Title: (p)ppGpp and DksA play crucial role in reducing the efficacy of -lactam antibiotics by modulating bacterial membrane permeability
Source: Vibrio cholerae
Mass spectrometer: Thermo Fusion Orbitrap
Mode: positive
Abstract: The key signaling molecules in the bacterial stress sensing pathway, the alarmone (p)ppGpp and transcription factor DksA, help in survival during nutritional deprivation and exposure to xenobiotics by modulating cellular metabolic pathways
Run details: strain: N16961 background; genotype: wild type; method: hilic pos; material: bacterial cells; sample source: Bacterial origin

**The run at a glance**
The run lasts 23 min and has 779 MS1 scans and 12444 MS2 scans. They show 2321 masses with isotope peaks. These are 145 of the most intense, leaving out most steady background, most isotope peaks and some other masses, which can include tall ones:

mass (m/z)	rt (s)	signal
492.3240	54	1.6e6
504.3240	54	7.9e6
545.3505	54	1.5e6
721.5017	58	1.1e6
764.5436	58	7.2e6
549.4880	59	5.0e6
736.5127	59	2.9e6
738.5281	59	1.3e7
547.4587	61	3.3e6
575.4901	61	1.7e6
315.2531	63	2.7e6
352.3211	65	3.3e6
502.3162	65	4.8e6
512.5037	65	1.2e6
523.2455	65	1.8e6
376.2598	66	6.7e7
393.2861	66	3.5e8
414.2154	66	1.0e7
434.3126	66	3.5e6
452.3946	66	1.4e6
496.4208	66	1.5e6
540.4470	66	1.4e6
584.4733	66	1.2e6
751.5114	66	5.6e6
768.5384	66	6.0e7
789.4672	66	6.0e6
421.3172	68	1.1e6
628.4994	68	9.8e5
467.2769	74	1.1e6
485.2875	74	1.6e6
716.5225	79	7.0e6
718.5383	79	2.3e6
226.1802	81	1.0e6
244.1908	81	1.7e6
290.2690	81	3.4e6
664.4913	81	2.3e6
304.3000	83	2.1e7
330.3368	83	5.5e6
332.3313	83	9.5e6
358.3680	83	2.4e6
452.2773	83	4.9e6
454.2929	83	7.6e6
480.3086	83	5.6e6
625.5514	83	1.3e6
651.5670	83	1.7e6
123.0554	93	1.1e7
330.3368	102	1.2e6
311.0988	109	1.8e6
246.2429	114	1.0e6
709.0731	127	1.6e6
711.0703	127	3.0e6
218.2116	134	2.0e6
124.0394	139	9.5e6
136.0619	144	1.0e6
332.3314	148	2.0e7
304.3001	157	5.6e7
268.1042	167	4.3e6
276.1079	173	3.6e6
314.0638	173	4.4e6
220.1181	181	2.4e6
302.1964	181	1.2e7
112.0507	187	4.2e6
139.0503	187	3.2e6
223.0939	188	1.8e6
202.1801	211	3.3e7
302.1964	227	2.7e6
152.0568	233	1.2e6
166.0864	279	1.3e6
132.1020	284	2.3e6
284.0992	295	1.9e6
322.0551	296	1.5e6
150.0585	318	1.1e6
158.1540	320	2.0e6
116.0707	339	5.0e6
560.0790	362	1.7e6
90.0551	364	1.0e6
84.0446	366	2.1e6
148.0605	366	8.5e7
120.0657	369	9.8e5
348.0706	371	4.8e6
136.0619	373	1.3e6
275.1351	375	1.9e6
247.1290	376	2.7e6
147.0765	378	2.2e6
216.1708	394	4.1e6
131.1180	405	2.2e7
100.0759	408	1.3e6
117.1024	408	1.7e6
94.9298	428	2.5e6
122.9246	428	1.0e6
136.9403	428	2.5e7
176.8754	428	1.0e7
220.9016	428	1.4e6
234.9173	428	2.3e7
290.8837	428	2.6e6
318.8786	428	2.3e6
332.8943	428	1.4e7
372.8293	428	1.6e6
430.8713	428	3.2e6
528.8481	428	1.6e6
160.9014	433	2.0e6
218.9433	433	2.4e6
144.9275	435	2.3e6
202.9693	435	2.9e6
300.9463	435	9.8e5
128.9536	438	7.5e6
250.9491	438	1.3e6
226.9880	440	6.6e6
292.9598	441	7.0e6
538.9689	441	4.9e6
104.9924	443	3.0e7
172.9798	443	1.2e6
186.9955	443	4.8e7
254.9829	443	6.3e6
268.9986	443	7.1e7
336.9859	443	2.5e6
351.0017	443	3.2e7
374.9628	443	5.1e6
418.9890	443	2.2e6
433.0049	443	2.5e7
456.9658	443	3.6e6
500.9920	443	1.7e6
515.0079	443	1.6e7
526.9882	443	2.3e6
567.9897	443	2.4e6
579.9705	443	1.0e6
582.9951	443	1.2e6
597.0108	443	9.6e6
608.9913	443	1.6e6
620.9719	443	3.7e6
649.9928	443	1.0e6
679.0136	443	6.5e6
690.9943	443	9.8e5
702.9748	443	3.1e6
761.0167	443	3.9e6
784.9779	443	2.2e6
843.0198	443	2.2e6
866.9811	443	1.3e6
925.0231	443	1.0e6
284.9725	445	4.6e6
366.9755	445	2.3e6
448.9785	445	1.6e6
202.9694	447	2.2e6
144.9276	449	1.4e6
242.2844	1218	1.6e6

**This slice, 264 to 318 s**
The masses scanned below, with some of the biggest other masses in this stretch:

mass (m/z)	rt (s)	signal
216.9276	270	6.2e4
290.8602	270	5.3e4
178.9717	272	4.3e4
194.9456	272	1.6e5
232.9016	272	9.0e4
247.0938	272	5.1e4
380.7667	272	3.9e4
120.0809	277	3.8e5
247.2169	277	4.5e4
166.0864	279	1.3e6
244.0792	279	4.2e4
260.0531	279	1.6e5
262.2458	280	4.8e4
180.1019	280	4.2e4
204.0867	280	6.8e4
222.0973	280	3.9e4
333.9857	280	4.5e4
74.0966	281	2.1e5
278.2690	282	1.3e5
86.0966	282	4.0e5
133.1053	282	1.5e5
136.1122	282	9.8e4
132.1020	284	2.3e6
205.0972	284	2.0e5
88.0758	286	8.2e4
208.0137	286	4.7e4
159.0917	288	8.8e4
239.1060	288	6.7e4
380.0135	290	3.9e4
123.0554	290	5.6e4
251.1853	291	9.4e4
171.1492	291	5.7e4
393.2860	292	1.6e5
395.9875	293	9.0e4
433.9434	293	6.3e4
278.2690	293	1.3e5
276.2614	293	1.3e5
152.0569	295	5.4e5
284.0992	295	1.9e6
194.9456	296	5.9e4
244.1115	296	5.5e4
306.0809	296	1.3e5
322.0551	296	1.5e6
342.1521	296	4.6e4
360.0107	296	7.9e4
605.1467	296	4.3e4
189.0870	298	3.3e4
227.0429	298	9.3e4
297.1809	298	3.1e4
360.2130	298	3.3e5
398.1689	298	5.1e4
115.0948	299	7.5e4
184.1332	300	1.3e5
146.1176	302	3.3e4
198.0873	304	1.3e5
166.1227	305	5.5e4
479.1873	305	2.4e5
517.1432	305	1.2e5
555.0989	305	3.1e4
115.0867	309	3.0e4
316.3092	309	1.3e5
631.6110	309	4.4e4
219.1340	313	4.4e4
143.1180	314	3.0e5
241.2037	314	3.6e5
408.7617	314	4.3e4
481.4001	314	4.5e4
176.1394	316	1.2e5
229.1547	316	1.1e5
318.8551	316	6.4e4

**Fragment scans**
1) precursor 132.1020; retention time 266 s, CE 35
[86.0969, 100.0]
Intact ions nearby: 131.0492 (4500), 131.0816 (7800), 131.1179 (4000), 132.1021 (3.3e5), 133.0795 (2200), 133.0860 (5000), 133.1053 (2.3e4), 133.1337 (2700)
Likely formula C6H13NO2 ([M+H]+, ion C6H14NO2+). Confidence 0.78.
Structure candidates for C6H13NO2 [M+H]+, most likely first: Leucine, CC(C)CC(N)C(=O)O (36%) | Isoleucine, CCC(C)C(N)C(=O)O (9%) | Norleucine, CCCCC(N)C(=O)O (4%) | not listed (51%)
Peak formulas, by exact mass: 86.0969: C5H12N+ (CH2O2 lost)

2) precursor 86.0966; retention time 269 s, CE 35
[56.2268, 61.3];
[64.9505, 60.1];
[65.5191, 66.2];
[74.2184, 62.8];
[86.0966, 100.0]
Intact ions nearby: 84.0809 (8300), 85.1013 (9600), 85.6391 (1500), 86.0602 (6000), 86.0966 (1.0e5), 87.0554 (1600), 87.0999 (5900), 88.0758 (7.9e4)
Elutes with scan 1, whose fragments include this mass, so it may be a piece formed before the scan. Without that clue: Best ion formula, uncertain: C5H12N+. A better scan would help confirm this. Much of the strong signal is not assigned to this ion.

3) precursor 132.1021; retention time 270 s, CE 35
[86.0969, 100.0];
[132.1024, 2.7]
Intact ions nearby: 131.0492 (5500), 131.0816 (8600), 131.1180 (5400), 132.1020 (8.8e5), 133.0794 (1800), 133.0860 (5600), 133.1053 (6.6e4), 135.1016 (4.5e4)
Likely formula C6H13NO2 ([M+H]+, ion C6H14NO2+). A better scan would help confirm this. Confidence 0.78.
Peak formulas, by exact mass: 86.0969: C5H12N+ (CH2O2 lost) | 132.1024: C6H14NO2+ (precursor)

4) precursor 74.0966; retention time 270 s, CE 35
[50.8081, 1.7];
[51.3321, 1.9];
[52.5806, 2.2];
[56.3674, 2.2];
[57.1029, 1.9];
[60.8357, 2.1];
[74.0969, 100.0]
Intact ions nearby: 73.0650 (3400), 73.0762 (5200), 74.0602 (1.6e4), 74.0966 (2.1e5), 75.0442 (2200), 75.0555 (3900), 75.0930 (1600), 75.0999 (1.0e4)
Best ion formula, uncertain: C4H12N+. A better scan would help confirm this.

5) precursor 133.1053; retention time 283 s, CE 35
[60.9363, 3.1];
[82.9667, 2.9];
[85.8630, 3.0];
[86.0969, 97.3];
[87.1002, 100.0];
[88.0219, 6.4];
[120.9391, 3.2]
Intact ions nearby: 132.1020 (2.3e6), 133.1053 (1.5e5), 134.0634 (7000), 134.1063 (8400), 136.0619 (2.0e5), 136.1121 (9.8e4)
Composition C6H14NO2+; not identified further. What was isolated is the M+1 isotope of that ion.

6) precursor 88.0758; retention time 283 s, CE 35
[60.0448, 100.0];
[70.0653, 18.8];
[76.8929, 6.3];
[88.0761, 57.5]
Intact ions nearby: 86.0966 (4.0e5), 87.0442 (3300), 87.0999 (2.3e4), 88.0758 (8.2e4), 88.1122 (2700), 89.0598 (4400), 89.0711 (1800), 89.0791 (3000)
Likely formula C4H9NO ([M+H]+, ion C4H10NO+). Confidence 0.78.
Peak formulas, by exact mass: 60.0448: C2H6NO+ (C2H4 lost) | 70.0653: C4H8N+ (H2O lost) | 88.0761: C4H10NO+ (precursor)

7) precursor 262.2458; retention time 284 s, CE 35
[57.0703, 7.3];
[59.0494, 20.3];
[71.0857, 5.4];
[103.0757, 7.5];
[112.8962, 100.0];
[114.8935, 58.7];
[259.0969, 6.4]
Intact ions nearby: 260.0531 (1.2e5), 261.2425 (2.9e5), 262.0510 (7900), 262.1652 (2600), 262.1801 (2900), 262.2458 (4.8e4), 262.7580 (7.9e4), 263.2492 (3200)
Composition C15H33O3+; not identified further. What was isolated is the M+1 isotope of that ion. The spectrum may be mixed.

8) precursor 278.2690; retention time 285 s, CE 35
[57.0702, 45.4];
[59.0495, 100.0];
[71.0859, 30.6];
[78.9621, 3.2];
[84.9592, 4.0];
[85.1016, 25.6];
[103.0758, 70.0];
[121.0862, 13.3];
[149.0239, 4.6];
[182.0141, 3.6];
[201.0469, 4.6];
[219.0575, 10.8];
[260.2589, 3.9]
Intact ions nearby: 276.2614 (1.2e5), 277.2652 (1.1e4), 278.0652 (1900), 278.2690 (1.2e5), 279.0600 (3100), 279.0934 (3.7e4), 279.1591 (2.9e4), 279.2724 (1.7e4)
[M+NH4]+ of C15H32O3; a weak lead is 1-[2-(2-methoxyethoxy)ethoxy]decane, CCCCCCCCCCOCCOCCOC or something close to it. Confidence 0.52.
Peak formulas, by exact mass: 57.0702: C4H9+ | 59.0495: C3H7O+ | 71.0859: C5H11+ | 85.1016: C6H13+ | 103.0758: C5H11O2+ | 121.0862: C5H13O3+ (C10H23N lost)

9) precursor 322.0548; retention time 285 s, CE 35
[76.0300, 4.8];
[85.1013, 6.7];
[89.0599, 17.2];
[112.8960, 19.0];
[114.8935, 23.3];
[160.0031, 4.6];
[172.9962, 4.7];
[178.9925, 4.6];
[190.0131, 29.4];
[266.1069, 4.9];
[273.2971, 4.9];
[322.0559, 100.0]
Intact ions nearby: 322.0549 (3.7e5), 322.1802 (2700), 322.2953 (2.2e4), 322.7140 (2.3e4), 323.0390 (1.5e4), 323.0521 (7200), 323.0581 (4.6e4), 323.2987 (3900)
Composition C10H13KN5O5+; not identified further. This ion alone may not settle the call.

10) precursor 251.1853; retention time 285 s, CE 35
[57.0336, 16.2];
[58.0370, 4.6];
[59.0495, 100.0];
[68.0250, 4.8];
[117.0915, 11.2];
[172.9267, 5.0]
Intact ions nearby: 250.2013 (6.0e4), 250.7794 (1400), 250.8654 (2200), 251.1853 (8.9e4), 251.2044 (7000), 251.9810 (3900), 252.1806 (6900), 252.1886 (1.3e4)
[M+H]+ of C12H26O5; a weak lead is Tetrapropylene glycol, CC(O)COC(C)COC(C)COC(C)CO or something close to it. Confidence 0.51.
Structure candidates for C12H26O5 [M+H]+, most likely first: Tetrapropylene glycol, CC(O)COC(C)COC(C)COC(C)CO (38%) | CC(O)COCC(C)OC(C)COCC(C)O (7%) | 1-[2-[2-(2-hydroxypropoxy)propoxy]propoxy]propan-2-ol, CC(O)COCC(C)OCC(C)OCC(C)O (6%) | 3-[3-[3-(3-hydroxypropoxy)propoxy]propoxy]propan-1-ol, OCCCOCCCOCCCOCCCO (4%) | not listed (45%)
Peak formulas, by exact mass: 57.0336: C3H5O+ | 59.0495: C3H7O+ (C9H20O4 lost) | 117.0915: C6H13O2+ (C6H14O3 lost)

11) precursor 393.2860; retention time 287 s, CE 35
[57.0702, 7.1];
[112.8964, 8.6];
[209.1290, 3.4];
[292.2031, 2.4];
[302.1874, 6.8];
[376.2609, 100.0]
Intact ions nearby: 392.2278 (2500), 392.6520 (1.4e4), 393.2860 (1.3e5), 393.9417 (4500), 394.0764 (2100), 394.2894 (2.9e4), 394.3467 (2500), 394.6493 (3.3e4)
[M+NH4]+ of C21H33N3O3; a weak lead is CC(C)(C)C(=O)Nc1cc(NC(=O)C(C)(C)C)cc(NC(=O)C(C)(C)C)c1 or something close to it. Confidence 0.51.
Structure candidates for C21H33N3O3 [M+NH4]+, most likely first: CC(C)(C)C(=O)Nc1cc(NC(=O)C(C)(C)C)cc(NC(=O)C(C)(C)C)c1 (36%) | not listed (64%)
Peak formulas, by exact mass: 57.0702: C4H9+ | 376.2609: C21H34N3O3+ (NH3 lost)

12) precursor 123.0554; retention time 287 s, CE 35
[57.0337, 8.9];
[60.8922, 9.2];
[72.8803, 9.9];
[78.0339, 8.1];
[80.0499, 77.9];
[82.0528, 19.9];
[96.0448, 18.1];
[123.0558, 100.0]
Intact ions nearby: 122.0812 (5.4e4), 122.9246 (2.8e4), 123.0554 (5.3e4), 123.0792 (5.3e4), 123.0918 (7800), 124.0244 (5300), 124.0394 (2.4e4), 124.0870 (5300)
[M+H]+ of C6H6N2O; a weak lead is Nicotinamide, NC(=O)c1cccnc1 or something close to it. Confidence 0.69. The spectrum may be mixed.
Structure candidates for C6H6N2O [M+H]+, most likely first: Nicotinamide, NC(=O)c1cccnc1 (43%) | not listed (57%)
Peak formulas, by exact mass: 57.0337: C3H5O+ (C3H2N2 lost) | 78.0339: C5H4N+ (CH3NO lost) | 80.0499: C5H6N+ (HNCO lost) | 96.0448: C5H6NO+ (HCN lost) | 123.0558: C6H7N2O+ (precursor)

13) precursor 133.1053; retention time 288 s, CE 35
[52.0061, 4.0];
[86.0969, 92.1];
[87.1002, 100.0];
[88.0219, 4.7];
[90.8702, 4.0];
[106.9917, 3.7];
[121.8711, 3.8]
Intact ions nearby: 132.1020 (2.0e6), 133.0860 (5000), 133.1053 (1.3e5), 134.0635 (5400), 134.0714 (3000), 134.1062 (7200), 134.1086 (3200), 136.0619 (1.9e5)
Composition C6H14NO2+; not identified further. What was isolated is the M+1 isotope of that ion.

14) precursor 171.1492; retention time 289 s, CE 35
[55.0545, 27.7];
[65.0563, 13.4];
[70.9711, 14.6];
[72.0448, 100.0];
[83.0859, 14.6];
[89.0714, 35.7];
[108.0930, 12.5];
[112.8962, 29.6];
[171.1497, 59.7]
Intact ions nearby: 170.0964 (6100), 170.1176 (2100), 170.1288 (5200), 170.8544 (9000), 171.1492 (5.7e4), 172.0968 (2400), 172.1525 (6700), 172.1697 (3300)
Tentatively 3-Cyclohexyl-1,1-dimethylurea, CN(C)C(=O)NC1CCCCC1 (C9H18N2O, [M+H]+). Confidence 0.59.
Structure candidates for C9H18N2O [M+H]+, most likely first: 3-Cyclohexyl-1,1-dimethylurea, CN(C)C(=O)NC1CCCCC1 (59%) | N,N,4,4,6-pentamethyl-5,6-dihydro-1,3-oxazin-2-amine, CC1CC(C)(C)N=C(N(C)C)O1 (5%) | not listed (36%)
Peak formulas, by exact mass: 55.0545: C4H7+ (C5H12N2O lost) | 72.0448: C3H6NO+ (C6H13N lost) | 83.0859: C6H11+ (C3H8N2O lost) | 89.0714: C3H9N2O+ (C6H10 lost) | 171.1497: C9H19N2O+ (precursor)

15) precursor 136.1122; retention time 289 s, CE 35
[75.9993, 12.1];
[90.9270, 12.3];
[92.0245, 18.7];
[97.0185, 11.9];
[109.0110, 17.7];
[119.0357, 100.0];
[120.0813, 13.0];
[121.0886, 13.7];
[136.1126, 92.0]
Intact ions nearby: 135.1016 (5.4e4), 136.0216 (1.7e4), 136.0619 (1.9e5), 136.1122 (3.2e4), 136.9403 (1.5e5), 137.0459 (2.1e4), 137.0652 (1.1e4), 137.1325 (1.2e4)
Composition C9H14N+; not identified further. A better scan would help confirm this. The spectrum may be mixed.

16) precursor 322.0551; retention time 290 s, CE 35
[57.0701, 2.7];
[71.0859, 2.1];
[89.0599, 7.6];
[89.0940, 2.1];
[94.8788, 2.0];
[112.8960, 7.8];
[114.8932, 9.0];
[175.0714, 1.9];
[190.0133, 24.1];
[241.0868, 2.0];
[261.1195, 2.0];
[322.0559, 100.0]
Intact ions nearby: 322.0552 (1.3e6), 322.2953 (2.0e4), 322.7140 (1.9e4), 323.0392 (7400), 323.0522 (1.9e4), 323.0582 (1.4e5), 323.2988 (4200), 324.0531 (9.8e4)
Likely formula C10H13N5O5 ([M+K]+, ion C10H13KN5O5+). This ion alone may not settle the call. Confidence 0.90.
Peak formulas, by exact mass: 57.0701: C4H9+ | 71.0859: C5H11+ | 89.0599: C4H9O2+ | 175.0714: C6H11N2O4+ (C4H2KN3O lost) | 190.0133: C5H5KN5O+ (C5H8O4 lost) | 322.0559: C10H13KN5O5+ (precursor)

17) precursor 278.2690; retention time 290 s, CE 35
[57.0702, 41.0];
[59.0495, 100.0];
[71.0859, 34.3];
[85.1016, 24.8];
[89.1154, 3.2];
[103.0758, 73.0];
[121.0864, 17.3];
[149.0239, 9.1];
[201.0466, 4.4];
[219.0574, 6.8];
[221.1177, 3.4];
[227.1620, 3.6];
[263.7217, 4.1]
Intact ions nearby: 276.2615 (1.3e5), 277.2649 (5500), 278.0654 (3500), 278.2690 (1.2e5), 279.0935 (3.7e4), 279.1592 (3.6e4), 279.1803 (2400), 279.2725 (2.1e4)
[M+NH4]+ of C15H32O3; a weak lead is 1-[2-(2-methoxyethoxy)ethoxy]decane, CCCCCCCCCCOCCOCCOC or something close to it. Confidence 0.52.
Peak formulas, by exact mass: 57.0702: C4H9+ | 59.0495: C3H7O+ | 71.0859: C5H11+ | 85.1016: C6H13+ | 103.0758: C5H11O2+ | 121.0864: C5H13O3+ (C10H23N lost)

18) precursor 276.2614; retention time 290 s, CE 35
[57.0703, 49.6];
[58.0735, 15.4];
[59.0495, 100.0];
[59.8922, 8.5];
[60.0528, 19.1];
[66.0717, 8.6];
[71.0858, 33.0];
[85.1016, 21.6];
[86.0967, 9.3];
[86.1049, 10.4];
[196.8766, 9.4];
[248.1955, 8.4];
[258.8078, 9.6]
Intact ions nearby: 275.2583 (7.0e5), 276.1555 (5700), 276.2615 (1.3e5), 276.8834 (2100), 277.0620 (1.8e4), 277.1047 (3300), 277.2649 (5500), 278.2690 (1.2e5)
Likely formula C16H34O3 ([M+H]+, ion C16H35O3+). What was isolated is the M+1 isotope of that ion. Confidence 0.92.

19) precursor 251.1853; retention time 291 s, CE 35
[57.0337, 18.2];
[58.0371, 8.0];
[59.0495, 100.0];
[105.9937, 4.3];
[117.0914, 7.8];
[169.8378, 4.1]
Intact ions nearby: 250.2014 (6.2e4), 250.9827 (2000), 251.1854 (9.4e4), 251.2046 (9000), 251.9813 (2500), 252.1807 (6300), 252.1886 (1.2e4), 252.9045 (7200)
[M+H]+ of C12H26O5; a weak lead is Tetrapropylene glycol, CC(O)COC(C)COC(C)COC(C)CO or something close to it. Confidence 0.51.
Structure candidates for C12H26O5 [M+H]+, most likely first: Tetrapropylene glycol, CC(O)COC(C)COC(C)COC(C)CO (38%) | CC(O)COCC(C)OC(C)COCC(C)O (7%) | 1-[2-[2-(2-hydroxypropoxy)propoxy]propoxy]propan-2-ol, CC(O)COCC(C)OCC(C)OCC(C)O (6%) | 3-[3-[3-(3-hydroxypropoxy)propoxy]propoxy]propan-1-ol, OCCCOCCCOCCCOCCCO (4%) | not listed (45%)
Peak formulas, by exact mass: 57.0337: C3H5O+ | 59.0495: C3H7O+ (C9H20O4 lost) | 117.0914: C6H13O2+ (C6H14O3 lost)

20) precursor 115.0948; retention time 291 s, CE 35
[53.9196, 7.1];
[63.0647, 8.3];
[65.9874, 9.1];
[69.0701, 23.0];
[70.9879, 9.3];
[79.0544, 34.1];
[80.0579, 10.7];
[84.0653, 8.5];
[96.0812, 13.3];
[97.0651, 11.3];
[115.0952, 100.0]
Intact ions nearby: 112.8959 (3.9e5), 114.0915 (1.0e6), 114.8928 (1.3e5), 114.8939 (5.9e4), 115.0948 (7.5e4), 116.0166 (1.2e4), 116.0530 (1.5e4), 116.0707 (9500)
Tentatively Caprolactam, OC1=NCCCCC1 (C6H11NO, [M+H]+). What was isolated is the M+1 isotope of that ion. Confidence 0.68. The spectrum may be mixed.

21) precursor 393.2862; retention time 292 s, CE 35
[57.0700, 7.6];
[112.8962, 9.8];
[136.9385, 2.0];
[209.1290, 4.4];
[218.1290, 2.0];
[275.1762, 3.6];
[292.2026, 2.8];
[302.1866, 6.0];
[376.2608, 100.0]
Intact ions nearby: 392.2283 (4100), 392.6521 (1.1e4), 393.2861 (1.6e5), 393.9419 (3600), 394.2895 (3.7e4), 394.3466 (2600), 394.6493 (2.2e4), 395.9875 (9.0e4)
[M+NH4]+ of C21H33N3O3; a weak lead is CC(C)(C)C(=O)Nc1cc(NC(=O)C(C)(C)C)cc(NC(=O)C(C)(C)C)c1 or something close to it. Confidence 0.51.
Structure candidates for C21H33N3O3 [M+NH4]+, most likely first: CC(C)(C)C(=O)Nc1cc(NC(=O)C(C)(C)C)cc(NC(=O)C(C)(C)C)c1 (36%) | not listed (64%)
Peak formulas, by exact mass: 57.0700: C4H9+ | 209.1290: C11H17N2O2+ (C10H20N2O lost) | 376.2608: C21H34N3O3+ (NH3 lost)

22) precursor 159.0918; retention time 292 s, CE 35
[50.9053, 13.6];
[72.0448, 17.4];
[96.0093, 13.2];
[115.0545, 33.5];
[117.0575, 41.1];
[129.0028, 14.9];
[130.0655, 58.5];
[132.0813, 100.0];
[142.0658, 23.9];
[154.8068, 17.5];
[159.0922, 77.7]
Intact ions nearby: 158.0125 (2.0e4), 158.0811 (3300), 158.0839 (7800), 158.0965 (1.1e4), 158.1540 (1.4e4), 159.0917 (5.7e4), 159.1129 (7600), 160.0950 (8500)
Likely formula C10H10N2 ([M+H]+, ion C10H11N2+). Confidence 0.78.
Structure candidates for C10H10N2 [M+H]+, most likely first: 1,2,3,4-tetrahydropyrrolo[2,3-b]indole, c1ccc2c3c([nH]c2c1)NCC3 (14%) | not listed (86%)
Peak formulas, by exact mass: 115.0545: C9H7+ (CH4N2 lost) | 117.0575: C8H7N+• | 130.0655: C9H8N+ (CH3N lost) | 132.0813: C9H10N+ (HCN lost) | 142.0658: C10H8N+ (NH3 lost) | 159.0922: C10H11N2+ (precursor)

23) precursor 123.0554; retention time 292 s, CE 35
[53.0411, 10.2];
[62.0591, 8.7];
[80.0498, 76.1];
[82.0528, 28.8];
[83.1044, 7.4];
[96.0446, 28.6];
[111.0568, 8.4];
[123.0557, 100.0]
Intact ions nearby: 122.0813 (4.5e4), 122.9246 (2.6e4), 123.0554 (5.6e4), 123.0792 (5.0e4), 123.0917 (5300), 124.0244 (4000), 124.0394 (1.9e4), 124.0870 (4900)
[M+H]+ of C6H6N2O; a weak lead is Nicotinamide, NC(=O)c1cccnc1 or something close to it. Confidence 0.59. The spectrum may be mixed.
Structure candidates for C6H6N2O [M+H]+, most likely first: Nicotinamide, NC(=O)c1cccnc1 (42%) | Isonicotinamide, NC(=O)c1ccncc1 (4%) | not listed (54%)
Peak formulas, by exact mass: 80.0498: C5H6N+ (HNCO lost) | 96.0446: C5H6NO+ (HCN lost) | 123.0557: C6H7N2O+ (precursor)

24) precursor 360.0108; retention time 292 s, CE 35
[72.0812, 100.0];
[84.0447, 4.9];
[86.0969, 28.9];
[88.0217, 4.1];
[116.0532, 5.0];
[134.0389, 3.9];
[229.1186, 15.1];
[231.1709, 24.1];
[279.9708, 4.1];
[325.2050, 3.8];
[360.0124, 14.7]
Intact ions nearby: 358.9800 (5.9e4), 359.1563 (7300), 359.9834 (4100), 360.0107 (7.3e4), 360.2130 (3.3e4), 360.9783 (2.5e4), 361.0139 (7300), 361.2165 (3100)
By mass alone: 86.0969 C5H12N+, 72.0812 C4H10N+. No formula scored well. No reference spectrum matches.

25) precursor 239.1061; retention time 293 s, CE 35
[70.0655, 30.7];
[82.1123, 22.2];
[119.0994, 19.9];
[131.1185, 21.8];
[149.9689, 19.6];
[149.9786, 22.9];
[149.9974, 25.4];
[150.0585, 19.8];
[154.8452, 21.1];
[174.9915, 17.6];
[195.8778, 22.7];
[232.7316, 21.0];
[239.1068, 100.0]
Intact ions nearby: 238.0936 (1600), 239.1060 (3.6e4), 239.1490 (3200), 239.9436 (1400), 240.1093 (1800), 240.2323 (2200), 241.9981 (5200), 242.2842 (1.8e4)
[M+H]+ of C8H18N2O4S; a weak lead is 4-(2-Hydroxyethyl)-1-piperazineethanesulfonic acid, O=S(=O)(O)CCN1CCN(CCO)CC1 or something close to it.

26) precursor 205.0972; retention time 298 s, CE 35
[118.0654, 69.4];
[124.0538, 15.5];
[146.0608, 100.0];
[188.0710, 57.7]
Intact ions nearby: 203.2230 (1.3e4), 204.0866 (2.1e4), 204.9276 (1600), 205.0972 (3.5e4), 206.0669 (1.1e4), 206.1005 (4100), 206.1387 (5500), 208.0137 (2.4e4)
Composition C11H13N2O2+; not identified further. Confidence 1.00.
Structure candidates for C11H12N2O2 [M+H]+, most likely first: Tryptophan, NC(Cc1c[nH]c2ccccc12)C(=O)O (11%) | 2-(1H-indol-3-ylmethylamino)acetic acid, O=C(O)CNCc1c[nH]c2ccccc12 (4%) | not listed (85%)
Peak formulas, by exact mass: 118.0654: C8H8N+ (C3H5NO2 lost) | 146.0608: C9H8NO+ (C2H5NO lost) | 188.0710: C11H10NO2+ (NH3 lost)

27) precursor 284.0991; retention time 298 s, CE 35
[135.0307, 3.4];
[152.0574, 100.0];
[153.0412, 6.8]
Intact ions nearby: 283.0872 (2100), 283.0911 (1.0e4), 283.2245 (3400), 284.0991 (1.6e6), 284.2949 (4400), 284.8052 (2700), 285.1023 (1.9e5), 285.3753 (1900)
Elutes with scan 16, and together they fit one molecule, C10H13N5O5, as [M+K]+ there and [M+H]+ here. So this ion is probably C10H14N5O5+.
Structure candidates for C10H13N5O5 [M+H]+, most likely first: Guanosine, Nc1nc2c(ncn2C2OC(CO)C(O)C2O)c(=O)[nH]1 (43%) | not listed (57%)
Peak formulas, by exact mass: 152.0574: C5H6N5O+ (C5H8O4 lost) | 153.0412: C5H5N4O2+ (C5H9NO3 lost)

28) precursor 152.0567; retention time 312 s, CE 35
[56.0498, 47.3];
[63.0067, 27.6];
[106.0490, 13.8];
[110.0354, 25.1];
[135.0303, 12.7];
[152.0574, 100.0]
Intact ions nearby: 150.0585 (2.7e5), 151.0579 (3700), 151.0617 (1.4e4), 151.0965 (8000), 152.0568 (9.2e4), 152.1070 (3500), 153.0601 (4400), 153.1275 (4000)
Composition C5H6N5O+; not identified further. Confidence 1.00.
Peak formulas, by exact mass: 56.0498: C3H6N+ (C2N4O lost) | 110.0354: C4H4N3O+ (CH2N2 lost) | 135.0303: C5H3N4O+ (NH3 lost) | 152.0574: C5H6N5O+ (precursor)

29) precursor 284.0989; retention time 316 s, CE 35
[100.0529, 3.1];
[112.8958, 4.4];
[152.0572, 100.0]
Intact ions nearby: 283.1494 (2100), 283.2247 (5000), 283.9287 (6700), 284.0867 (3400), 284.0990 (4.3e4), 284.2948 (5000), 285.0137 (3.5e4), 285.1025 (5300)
This mass peaks at the same time as that of scan 16, and the two masses fit one molecule, C10H13N5O5, as [M+K]+ there and [M+H]+ here. The ion is then C10H14N5O5+.
Structure candidates for C10H13N5O5 [M+H]+, most likely first: Guanosine, Nc1nc2c(ncn2C2OC(CO)C(O)C2O)c(=O)[nH]1 (36%) | Crotonoside, Nc1nc(O)nc2c1ncn2C1OC(CO)C(O)C1O (4%) | not listed (60%)
Peak formulas, by exact mass: 152.0572: C5H6N5O+ (C5H8O4 lost)

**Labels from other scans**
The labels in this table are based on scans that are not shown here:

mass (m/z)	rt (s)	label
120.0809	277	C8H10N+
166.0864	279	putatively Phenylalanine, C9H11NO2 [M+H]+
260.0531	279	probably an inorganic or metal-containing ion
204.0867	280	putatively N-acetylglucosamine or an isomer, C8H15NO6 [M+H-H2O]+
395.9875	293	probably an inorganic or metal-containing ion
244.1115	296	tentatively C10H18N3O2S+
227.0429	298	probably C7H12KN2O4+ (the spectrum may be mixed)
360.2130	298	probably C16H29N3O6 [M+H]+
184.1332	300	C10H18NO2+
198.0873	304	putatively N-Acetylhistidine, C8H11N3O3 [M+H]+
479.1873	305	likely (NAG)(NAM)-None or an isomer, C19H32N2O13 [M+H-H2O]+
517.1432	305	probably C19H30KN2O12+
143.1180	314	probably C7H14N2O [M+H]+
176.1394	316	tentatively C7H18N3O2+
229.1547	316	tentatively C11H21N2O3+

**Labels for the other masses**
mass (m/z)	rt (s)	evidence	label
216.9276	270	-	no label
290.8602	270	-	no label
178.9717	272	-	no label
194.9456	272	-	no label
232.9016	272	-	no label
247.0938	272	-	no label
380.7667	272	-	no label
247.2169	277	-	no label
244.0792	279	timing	probably [M+Na]+ of the molecule that gives 204.0867 (putatively N-acetylglucosamine or an isomer)
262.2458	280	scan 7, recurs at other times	perhaps an isotope peak of C15H33O3+ (perhaps background, or a peak's tail)
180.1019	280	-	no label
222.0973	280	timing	probably [M+H]+ of the molecule that gives 204.0867 (putatively N-acetylglucosamine or an isomer)
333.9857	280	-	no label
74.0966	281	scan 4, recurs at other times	tentatively C4H12N+ (perhaps background, or a peak's tail)
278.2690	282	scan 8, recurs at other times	tentatively 1-[2-(2-methoxyethoxy)ethoxy]decane or an isomer, C15H32O3 [M+NH4]+, usually a lab contaminant (perhaps background, or a peak's tail)
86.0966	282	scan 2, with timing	C5H12N+, probably an in-source fragment of the molecule that gives 132.1020 (C6H13NO2)
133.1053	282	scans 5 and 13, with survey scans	probably an isotope peak of 132.1020
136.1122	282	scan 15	probably C9H14N+ (the spectrum may be mixed)
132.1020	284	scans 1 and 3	probably C6H13NO2 [M+H]+
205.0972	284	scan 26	C11H13N2O2+
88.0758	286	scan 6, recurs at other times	probably C4H9NO [M+H]+ (perhaps background, or a peak's tail)
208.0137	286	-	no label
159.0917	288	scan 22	probably C10H10N2 [M+H]+
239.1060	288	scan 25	tentatively 4-(2-Hydroxyethyl)-1-piperazineethanesulfonic acid or an isomer, C8H18N2O4S [M+H]+, usually a lab contaminant
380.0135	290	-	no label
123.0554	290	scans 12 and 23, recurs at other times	tentatively Nicotinamide or an isomer, C6H6N2O [M+H]+ (the spectrum may be mixed) (perhaps background, or a peak's tail)
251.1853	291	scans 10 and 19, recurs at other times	tentatively Tetrapropylene glycol or an isomer, C12H26O5 [M+H]+, usually a lab contaminant (perhaps background, or a peak's tail)
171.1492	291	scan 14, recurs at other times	tentatively 3-Cyclohexyl-1,1-dimethylurea, C9H18N2O [M+H]+ (perhaps background, or a peak's tail)
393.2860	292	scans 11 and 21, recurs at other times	tentatively CC(C)(C)C(=O)Nc1cc(NC(=O)C(C)(C)C)cc(NC(=O)C(C)(C)C)c1 or an isomer, C21H33N3O3 [M+NH4]+, usually a lab contaminant (perhaps background, or a peak's tail)
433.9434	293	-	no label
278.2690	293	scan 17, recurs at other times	tentatively 1-[2-(2-methoxyethoxy)ethoxy]decane or an isomer, C15H32O3 [M+NH4]+, usually a lab contaminant (perhaps background, or a peak's tail)
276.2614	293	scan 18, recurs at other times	perhaps an isotope peak of C16H35O3+ (perhaps background, or a peak's tail)
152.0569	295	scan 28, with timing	C5H6N5O+, probably an in-source fragment of the molecule that gives 284.0992 (C10H13N5O5)
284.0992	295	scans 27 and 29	probably C10H13N5O5 [M+H]+
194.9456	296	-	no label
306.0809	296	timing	probably [M+Na]+ of the molecule that gives 284.0992 (C10H13N5O5)
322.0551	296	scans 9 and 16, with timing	probably [M+K]+ of the molecule that gives 284.0992 (C10H13N5O5)
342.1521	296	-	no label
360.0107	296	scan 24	no label
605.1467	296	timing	probably [2M+K]+ of the molecule that gives 284.0992 (C10H13N5O5)
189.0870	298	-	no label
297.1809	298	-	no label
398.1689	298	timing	probably [M+K]+ of the molecule that gives 360.2130 (C16H29N3O6)
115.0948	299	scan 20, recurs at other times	perhaps an isotope peak of C6H12NO+ (perhaps background, or a peak's tail)
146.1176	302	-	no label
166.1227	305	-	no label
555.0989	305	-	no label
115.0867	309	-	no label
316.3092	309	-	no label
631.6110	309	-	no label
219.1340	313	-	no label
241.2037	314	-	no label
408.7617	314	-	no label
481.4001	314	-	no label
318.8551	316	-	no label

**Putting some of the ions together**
- At 280 s, 3 masses probably come from one molecule, putatively N-acetylglucosamine or an isomer (C8H15NO6): 204.0867 [M+H-H2O]+, 222.0973 [M+H]+ and 244.0792 [M+Na]+.
- At 284 s, 2 masses probably come from one molecule, C6H13NO2: 132.1020 [M+H]+ and 86.0966 fragment.
- At 295 s, 5 masses probably come from one molecule, C10H13N5O5: 284.0992 [M+H]+, 306.0809 [M+Na]+, 322.0551 [M+K]+, 605.1467 [2M+K]+ and 152.0569 fragment.
- At 298 s, 2 masses probably come from one molecule, C16H29N3O6: 360.2130 [M+H]+ and 398.1689 [M+K]+.